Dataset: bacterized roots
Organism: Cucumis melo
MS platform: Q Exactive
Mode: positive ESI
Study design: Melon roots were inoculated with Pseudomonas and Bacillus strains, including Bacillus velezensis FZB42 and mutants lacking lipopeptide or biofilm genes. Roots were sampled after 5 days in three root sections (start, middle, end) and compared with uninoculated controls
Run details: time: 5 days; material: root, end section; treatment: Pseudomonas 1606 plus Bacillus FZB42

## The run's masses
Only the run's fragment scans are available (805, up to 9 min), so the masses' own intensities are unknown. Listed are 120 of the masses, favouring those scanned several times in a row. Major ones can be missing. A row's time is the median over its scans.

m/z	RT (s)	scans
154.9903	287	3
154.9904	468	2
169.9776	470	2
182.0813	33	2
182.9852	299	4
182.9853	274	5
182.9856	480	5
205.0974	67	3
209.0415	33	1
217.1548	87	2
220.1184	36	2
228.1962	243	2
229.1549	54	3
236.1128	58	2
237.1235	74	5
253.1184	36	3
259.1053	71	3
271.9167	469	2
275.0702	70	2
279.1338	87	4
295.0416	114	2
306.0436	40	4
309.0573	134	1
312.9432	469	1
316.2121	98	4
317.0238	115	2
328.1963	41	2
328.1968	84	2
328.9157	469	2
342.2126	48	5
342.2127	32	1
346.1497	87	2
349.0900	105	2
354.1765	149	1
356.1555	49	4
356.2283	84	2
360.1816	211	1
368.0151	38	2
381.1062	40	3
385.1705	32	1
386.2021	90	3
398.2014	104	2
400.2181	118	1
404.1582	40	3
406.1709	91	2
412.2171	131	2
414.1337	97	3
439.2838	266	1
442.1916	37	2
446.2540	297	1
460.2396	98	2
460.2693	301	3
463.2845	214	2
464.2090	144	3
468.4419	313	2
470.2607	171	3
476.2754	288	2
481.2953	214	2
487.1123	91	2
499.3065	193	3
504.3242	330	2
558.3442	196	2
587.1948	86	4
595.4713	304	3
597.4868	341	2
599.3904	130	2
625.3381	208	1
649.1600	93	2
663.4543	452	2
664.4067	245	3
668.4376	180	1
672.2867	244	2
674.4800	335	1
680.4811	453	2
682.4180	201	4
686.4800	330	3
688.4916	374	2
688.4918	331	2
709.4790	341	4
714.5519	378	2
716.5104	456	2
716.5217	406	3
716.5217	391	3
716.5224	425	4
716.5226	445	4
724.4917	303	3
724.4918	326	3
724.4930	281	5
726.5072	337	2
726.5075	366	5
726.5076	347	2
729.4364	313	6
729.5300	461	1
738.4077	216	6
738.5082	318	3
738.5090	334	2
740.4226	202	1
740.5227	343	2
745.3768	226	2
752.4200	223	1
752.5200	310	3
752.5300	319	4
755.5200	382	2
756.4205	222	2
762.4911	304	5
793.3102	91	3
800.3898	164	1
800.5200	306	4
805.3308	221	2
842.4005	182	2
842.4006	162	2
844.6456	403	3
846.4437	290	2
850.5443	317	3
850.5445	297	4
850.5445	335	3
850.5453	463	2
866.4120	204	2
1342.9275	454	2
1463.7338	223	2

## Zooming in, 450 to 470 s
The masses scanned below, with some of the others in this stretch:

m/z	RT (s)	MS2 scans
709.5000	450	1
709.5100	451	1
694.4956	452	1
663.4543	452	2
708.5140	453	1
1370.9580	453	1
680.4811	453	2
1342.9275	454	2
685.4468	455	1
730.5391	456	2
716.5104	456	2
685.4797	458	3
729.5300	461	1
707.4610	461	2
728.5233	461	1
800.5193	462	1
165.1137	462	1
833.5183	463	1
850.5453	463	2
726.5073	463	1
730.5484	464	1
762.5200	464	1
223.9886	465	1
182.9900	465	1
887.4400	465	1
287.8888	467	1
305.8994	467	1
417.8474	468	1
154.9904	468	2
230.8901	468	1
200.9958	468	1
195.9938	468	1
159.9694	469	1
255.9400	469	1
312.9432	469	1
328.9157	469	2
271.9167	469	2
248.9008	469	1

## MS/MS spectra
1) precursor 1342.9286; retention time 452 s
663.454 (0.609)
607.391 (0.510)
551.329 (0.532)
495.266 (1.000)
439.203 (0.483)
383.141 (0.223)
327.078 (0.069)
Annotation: Tentatively Tris(2,4-di-tert-butylphenyl)phosphate, CC(C)(C)c1ccc(OP(=O)(Oc2ccc(C(C)(C)C)cc2C(C)(C)C)Oc2ccc(C(C)(C)C)cc2C(C)(C)C)c(C(C)(C)C)c1 (C42H63O4P, [2M+NH4]+). Another ion of the same compound would help confirm this.
Assigned peaks: m/z 327.078 C18H16O4P+; m/z 383.141 C22H24O4P+; m/z 439.203 C26H32O4P+; m/z 495.266 C30H40O4P+

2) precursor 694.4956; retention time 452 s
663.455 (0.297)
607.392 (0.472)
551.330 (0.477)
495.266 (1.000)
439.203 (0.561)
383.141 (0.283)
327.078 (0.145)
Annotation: Ranked ion formulas (unconfirmed): C43H69NO4P+, score 0.09. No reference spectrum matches.

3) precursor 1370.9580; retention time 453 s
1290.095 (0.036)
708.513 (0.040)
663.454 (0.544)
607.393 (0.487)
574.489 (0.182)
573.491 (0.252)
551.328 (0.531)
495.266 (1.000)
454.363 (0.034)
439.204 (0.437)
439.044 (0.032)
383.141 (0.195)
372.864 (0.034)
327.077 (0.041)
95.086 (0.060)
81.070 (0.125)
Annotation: Fragments with one fitting formula: 95.086 C7H11+, 81.070 C6H9+. No confident formula. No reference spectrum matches.

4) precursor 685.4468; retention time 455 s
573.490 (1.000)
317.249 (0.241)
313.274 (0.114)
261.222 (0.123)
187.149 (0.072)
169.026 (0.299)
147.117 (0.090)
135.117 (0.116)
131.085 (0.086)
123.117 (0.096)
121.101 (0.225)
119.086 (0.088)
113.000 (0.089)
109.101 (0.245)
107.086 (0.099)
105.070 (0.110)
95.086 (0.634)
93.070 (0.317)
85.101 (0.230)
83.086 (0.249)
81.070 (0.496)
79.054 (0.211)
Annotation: Fragments with one fitting formula: 147.117 C11H15+, 135.117 C10H15+, 131.085 C10H11+, 123.117 C9H15+, 121.101 C9H13+, 109.101 C8H13+, 107.086 C8H11+, 105.070 C8H9+, 95.086 C7H11+, 93.070 C7H9+, 85.101 C6H13+, 83.086 C6H11+, 81.070 C6H9+, 79.054 C6H7+. No confident formula. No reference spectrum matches.

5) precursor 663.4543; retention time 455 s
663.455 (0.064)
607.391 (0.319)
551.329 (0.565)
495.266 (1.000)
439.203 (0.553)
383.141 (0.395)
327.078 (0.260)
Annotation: Elutes with scan 1, and the two masses fit one molecule, C42H63O4P, as [2M+NH4]+ there and [M+H]+ here. [M+H]+ of Tris(2,4-di-tert-butylphenyl)phosphate (C42H63O4P); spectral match. CC(C)(C)c1ccc(OP(=O)(Oc2ccc(C(C)(C)C)cc2C(C)(C)C)Oc2ccc(C(C)(C)C)cc2C(C)(C)C)c(C(C)(C)C)c1.
Assigned peaks: m/z 383.141 C22H24O4P+; m/z 439.203 C26H32O4P+; m/z 495.266 C30H40O4P+; m/z 551.329 C34H48O4P+; m/z 607.391 C38H56O4P+; m/z 663.455 C42H64O4P+ precursor

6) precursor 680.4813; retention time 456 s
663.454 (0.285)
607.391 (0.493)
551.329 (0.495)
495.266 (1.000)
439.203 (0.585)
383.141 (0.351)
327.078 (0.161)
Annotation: Elutes with scan 5, and together they fit one molecule, C42H63O4P, as [M+H]+ there and [M+NH4]+ here. [M+NH4]+ of C42H63O4P, probably Tris(2,4-di-tert-butylphenyl)phosphate, CC(C)(C)c1ccc(OP(=O)(Oc2ccc(C(C)(C)C)cc2C(C)(C)C)Oc2ccc(C(C)(C)C)cc2C(C)(C)C)c(C(C)(C)C)c1.
Assigned peaks: m/z 327.078 C18H16O4P+; m/z 383.141 C22H24O4P+; m/z 439.203 C26H32O4P+; m/z 495.266 C30H40O4P+; m/z 551.329 C34H48O4P+; m/z 607.391 C38H56O4P+; m/z 663.454 C42H64O4P+
Candidates for C42H63O4P [M+NH4]+, with the chance of each: Tris(2,4-di-tert-butylphenyl)phosphate, CC(C)(C)c1ccc(OP(=O)(Oc2ccc(C(C)(C)C)cc2C(C)(C)C)Oc2ccc(C(C)(C)C)cc2C(C)(C)C)c(C(C)(C)C)c1 84%; not listed 16%

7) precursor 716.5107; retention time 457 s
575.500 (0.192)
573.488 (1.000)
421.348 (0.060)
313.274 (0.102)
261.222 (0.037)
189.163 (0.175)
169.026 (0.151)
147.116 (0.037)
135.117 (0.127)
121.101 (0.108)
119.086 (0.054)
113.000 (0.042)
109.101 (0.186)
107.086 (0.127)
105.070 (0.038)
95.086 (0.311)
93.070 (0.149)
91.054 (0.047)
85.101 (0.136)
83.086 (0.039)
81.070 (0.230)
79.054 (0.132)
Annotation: Fragments with one fitting formula: 135.117 C10H15+, 121.101 C9H13+, 119.086 C9H11+, 109.101 C8H13+, 107.086 C8H11+, 95.086 C7H11+, 93.070 C7H9+, 85.101 C6H13+, 81.070 C6H9+, 79.054 C6H7+. No confident formula. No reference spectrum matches.

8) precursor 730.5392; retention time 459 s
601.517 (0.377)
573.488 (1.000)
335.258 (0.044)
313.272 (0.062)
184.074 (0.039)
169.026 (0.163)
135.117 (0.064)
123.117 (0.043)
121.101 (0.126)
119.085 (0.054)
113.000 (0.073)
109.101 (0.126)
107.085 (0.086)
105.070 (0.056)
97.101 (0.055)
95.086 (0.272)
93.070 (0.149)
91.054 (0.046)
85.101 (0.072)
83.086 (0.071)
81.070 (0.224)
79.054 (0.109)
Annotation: C40H77NO8P+; most likely C40H73O8P as [M+NH4]+. No structure assigned.
Assigned peaks: m/z 79.054 C6H7+; m/z 81.070 C6H9+; m/z 83.086 C6H11+; m/z 85.101 C6H13+; m/z 91.054 C7H7+; m/z 93.070 C7H9+; m/z 95.086 C7H11+; m/z 97.101 C7H13+; m/z 105.070 C8H9+; m/z 107.085 C8H11+; m/z 109.101 C8H13+; m/z 113.000 CH6O4P+; m/z 119.085 C9H11+; m/z 121.101 C9H13+; m/z 123.117 C9H15+; m/z 135.117 C10H15+; m/z 169.026 C4H10O5P+; m/z 335.258 C21H35O3+; m/z 573.488 C37H65O4+; m/z 601.517 C39H69O4+
Candidates for C40H73O8P [M+NH4]+, with the chance of each: CCC=CCC=CCC=CCCCCCCCCCC(=O)OC(COC(=O)CCCCCCCCCCCCCCC)COP(=O)(O)OC 10%; CCC=CCC=CCC=CCCCCCCCC(=O)OC(COC(=O)CCCCCCCCCCCCCCC)COP(=O)(O)OCCC (in silico) 5%; CCC=CCC=CCC=CCCCCCCCC(=O)OC(COC(=O)CCCCCCCCCCCCCCCCC)COP(=O)(O)OC 4%; not listed 81%

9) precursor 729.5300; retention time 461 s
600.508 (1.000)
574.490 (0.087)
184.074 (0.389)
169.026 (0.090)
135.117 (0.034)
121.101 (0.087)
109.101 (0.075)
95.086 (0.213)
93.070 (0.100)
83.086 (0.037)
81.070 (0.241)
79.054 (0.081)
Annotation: Fragments with one fitting formula: 121.101 C9H13+, 109.101 C8H13+, 95.086 C7H11+, 93.070 C7H9+, 81.070 C6H9+, 79.054 C6H7+. No confident formula. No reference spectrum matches.

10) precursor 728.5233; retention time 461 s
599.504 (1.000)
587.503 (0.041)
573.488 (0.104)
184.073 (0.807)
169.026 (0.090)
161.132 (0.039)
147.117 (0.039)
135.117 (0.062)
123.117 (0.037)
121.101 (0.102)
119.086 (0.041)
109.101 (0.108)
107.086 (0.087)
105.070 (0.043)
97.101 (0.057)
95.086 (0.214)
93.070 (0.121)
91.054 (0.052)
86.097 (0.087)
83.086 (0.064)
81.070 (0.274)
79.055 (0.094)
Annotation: Best ion formula, uncertain: C40H75NO8P+.
Assigned peaks: m/z 79.055 C6H7+; m/z 81.070 C6H9+; m/z 83.086 C6H11+; m/z 86.097 C5H12N+; m/z 91.054 C7H7+; m/z 93.070 C7H9+; m/z 95.086 C7H11+; m/z 97.101 C7H13+; m/z 105.070 C8H9+; m/z 107.086 C8H11+; m/z 109.101 C8H13+; m/z 119.086 C9H11+; m/z 121.101 C9H13+; m/z 135.117 C10H15+; m/z 169.026 C4H10O5P+; m/z 184.073 C5H15NO4P+; m/z 573.488 C37H65O4+; m/z 587.503 C38H67O4+; m/z 599.504 C39H67O4+

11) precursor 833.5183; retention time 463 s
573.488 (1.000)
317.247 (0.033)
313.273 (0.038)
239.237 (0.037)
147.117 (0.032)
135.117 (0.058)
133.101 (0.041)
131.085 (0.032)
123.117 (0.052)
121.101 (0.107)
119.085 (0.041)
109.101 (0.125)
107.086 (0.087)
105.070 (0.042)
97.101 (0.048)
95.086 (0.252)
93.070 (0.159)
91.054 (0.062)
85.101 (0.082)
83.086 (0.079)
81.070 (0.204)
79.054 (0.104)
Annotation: Tentatively the lipid PI 34:3 (C43H77O13P, [M+H]+).
Assigned peaks: m/z 79.054 C6H7+; m/z 81.070 C6H9+; m/z 83.086 C6H11+; m/z 85.101 C6H13+; m/z 91.054 C7H7+; m/z 93.070 C7H9+; m/z 95.086 C7H11+; m/z 97.101 C7H13+; m/z 105.070 C8H9+; m/z 107.086 C8H11+; m/z 109.101 C8H13+; m/z 119.085 C9H11+; m/z 121.101 C9H13+; m/z 123.117 C9H15+; m/z 133.101 C10H13+; m/z 135.117 C10H15+; m/z 573.488 C37H65O4+

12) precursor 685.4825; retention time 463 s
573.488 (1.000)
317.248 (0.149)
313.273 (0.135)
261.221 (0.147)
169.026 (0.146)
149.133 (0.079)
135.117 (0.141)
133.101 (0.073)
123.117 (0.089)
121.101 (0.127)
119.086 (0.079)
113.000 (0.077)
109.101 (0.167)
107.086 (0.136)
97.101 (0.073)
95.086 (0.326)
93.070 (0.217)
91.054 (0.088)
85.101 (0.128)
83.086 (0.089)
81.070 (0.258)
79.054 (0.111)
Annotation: [M+H]+ of C38H69O8P; a weak lead is CCC=CCC=CCC=CCCCCCCCC(=O)OC(COC(=O)CCCCCCCCCCCCCCC)COP(=O)(O)OC or something close to it. Likely class: Glycerophospholipids.
Assigned peaks: m/z 79.054 C6H7+; m/z 81.070 C6H9+; m/z 83.086 C6H11+; m/z 85.101 C6H13+; m/z 91.054 C7H7+; m/z 93.070 C7H9+; m/z 95.086 C7H11+; m/z 97.101 C7H13+; m/z 107.086 C8H11+; m/z 109.101 C8H13+; m/z 113.000 CH6O4P+; m/z 119.086 C9H11+; m/z 121.101 C9H13+; m/z 123.117 C9H15+; m/z 133.101 C10H13+; m/z 135.117 C10H15+; m/z 149.133 C11H17+; m/z 169.026 C4H10O5P+; m/z 261.221 C18H29O+; m/z 317.248 C21H33O2+; m/z 573.488 C37H65O4+

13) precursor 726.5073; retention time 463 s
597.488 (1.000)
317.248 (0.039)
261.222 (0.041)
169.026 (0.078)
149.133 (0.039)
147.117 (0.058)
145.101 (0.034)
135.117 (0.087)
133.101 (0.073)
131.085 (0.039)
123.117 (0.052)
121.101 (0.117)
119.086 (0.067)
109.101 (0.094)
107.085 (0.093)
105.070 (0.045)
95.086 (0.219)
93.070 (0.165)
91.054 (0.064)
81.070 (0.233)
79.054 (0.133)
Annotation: [M+NH4]+ of C40H69O8P; a weak lead is CCC=CCC=CCC=CCCCCCCCC(=O)OC(COC(=O)CCCCCCCC=CCC=CCCCCC)COP(=O)(O)OC or something close to it. Likely class: Glycerophospholipids.
Assigned peaks: m/z 79.054 C6H7+; m/z 81.070 C6H9+; m/z 91.054 C7H7+; m/z 93.070 C7H9+; m/z 95.086 C7H11+; m/z 105.070 C8H9+; m/z 107.085 C8H11+; m/z 109.101 C8H13+; m/z 119.086 C9H11+; m/z 121.101 C9H13+; m/z 123.117 C9H15+; m/z 133.101 C10H13+; m/z 135.117 C10H15+; m/z 147.117 C11H15+; m/z 169.026 C4H10O5P+; m/z 261.222 C18H29O+; m/z 597.488 C39H65O4+

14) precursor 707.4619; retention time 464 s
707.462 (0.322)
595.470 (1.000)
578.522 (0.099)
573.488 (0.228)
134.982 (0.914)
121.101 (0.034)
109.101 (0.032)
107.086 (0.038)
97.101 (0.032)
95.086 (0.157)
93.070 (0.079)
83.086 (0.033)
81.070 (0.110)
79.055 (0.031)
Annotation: C38H69NaO8P+; most likely C38H69O8P as [M+Na]+. No structure assigned.
Assigned peaks: m/z 81.070 C6H9+; m/z 93.070 C7H9+; m/z 95.086 C7H11+; m/z 134.982 CH5NaO4P+; m/z 573.488 C37H65O4+; m/z 707.462 C38H69NaO8P+ precursor

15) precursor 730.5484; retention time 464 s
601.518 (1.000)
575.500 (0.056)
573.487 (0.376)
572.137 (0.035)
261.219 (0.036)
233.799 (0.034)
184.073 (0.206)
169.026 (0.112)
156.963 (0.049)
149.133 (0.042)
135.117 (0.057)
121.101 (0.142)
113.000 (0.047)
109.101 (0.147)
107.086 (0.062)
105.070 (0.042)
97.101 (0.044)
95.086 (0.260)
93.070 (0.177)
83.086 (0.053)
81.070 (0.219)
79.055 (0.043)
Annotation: Fragments with one fitting formula: 135.117 C10H15+, 121.101 C9H13+, 109.101 C8H13+, 107.086 C8H11+, 95.086 C7H11+, 93.070 C7H9+, 83.086 C6H11+, 81.070 C6H9+. No confident formula. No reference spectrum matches.

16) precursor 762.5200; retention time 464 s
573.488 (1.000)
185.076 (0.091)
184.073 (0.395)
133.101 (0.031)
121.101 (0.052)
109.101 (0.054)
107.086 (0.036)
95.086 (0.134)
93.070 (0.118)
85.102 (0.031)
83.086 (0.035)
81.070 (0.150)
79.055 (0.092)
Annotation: Fragments with one fitting formula: 121.101 C9H13+, 109.101 C8H13+, 95.086 C7H11+, 93.070 C7H9+, 81.070 C6H9+, 79.055 C6H7+. No confident formula. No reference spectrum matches.

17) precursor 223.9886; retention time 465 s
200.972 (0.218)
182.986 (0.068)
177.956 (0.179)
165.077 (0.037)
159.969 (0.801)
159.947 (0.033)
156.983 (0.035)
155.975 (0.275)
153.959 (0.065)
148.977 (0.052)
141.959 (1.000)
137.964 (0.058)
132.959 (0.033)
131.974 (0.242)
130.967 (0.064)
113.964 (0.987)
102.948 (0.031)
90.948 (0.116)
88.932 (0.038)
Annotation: Likely inorganic or metal-containing ion.

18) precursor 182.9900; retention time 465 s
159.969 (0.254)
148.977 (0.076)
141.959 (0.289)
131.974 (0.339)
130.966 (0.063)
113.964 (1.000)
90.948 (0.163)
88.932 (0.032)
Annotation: Likely inorganic or metal-containing ion.

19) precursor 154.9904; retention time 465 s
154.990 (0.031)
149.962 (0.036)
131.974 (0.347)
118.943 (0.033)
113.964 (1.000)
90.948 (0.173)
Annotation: Likely inorganic or metal-containing ion.

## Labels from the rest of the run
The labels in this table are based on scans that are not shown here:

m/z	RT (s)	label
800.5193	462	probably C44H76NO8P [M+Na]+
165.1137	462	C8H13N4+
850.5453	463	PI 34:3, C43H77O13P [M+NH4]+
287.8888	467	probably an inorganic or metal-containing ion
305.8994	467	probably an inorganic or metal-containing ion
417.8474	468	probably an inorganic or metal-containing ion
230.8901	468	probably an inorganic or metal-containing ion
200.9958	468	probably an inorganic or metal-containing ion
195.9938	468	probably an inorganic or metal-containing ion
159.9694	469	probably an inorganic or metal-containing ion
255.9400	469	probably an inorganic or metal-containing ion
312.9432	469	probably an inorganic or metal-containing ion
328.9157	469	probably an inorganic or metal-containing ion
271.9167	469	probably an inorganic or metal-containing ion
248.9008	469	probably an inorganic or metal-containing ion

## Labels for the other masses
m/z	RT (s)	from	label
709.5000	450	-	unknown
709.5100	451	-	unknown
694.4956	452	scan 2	unknown
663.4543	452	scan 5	putatively Tris(2,4-di-tert-butylphenyl)phosphate, C42H63O4P [M+H]+, usually a lab contaminant
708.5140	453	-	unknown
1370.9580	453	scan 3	unknown
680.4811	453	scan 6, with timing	probably [M+NH4]+ of the molecule that gives 663.4543 (putatively Tris(2,4-di-tert-butylphenyl)phosphate), usually a lab contaminant
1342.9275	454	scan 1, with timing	probably [2M+NH4]+ of the molecule that gives 663.4543 (putatively Tris(2,4-di-tert-butylphenyl)phosphate), usually a lab contaminant
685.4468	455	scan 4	unknown
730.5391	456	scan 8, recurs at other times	probably C40H73O8P [M+NH4]+ (perhaps background, or a peak's tail)
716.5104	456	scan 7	unknown
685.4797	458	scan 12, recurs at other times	tentatively CCC=CCC=CCC=CCCCCCCCC(=O)OC(COC(=O)CCCCCCCCCCCCCCC)COP(=O)(O)OC or an isomer, C38H69O8P [M+H]+ (perhaps background, or a peak's tail)
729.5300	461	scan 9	unknown
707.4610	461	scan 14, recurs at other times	probably C38H69O8P [M+Na]+ (perhaps background, or a peak's tail)
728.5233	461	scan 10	tentatively C40H75NO8P+
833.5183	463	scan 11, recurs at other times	tentatively PI 34:3, C43H77O13P [M+H]+ (perhaps background, or a peak's tail)
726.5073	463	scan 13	tentatively CCC=CCC=CCC=CCCCCCCCC(=O)OC(COC(=O)CCCCCCCC=CCC=CCCCCC)COP(=O)(O)OC or an isomer, C40H69O8P [M+NH4]+
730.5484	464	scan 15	unknown
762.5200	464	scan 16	unknown
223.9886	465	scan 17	probably an inorganic or metal-containing ion
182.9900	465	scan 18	probably an inorganic or metal-containing ion
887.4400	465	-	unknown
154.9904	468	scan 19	probably an inorganic or metal-containing ion

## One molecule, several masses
- At 452 s, 3 masses probably come from one molecule, putatively Tris(2,4-di-tert-butylphenyl)phosphate (C42H63O4P), usually a lab contaminant: 663.4543 [M+H]+, 680.4811 [M+NH4]+ and 1342.9275 [2M+NH4]+.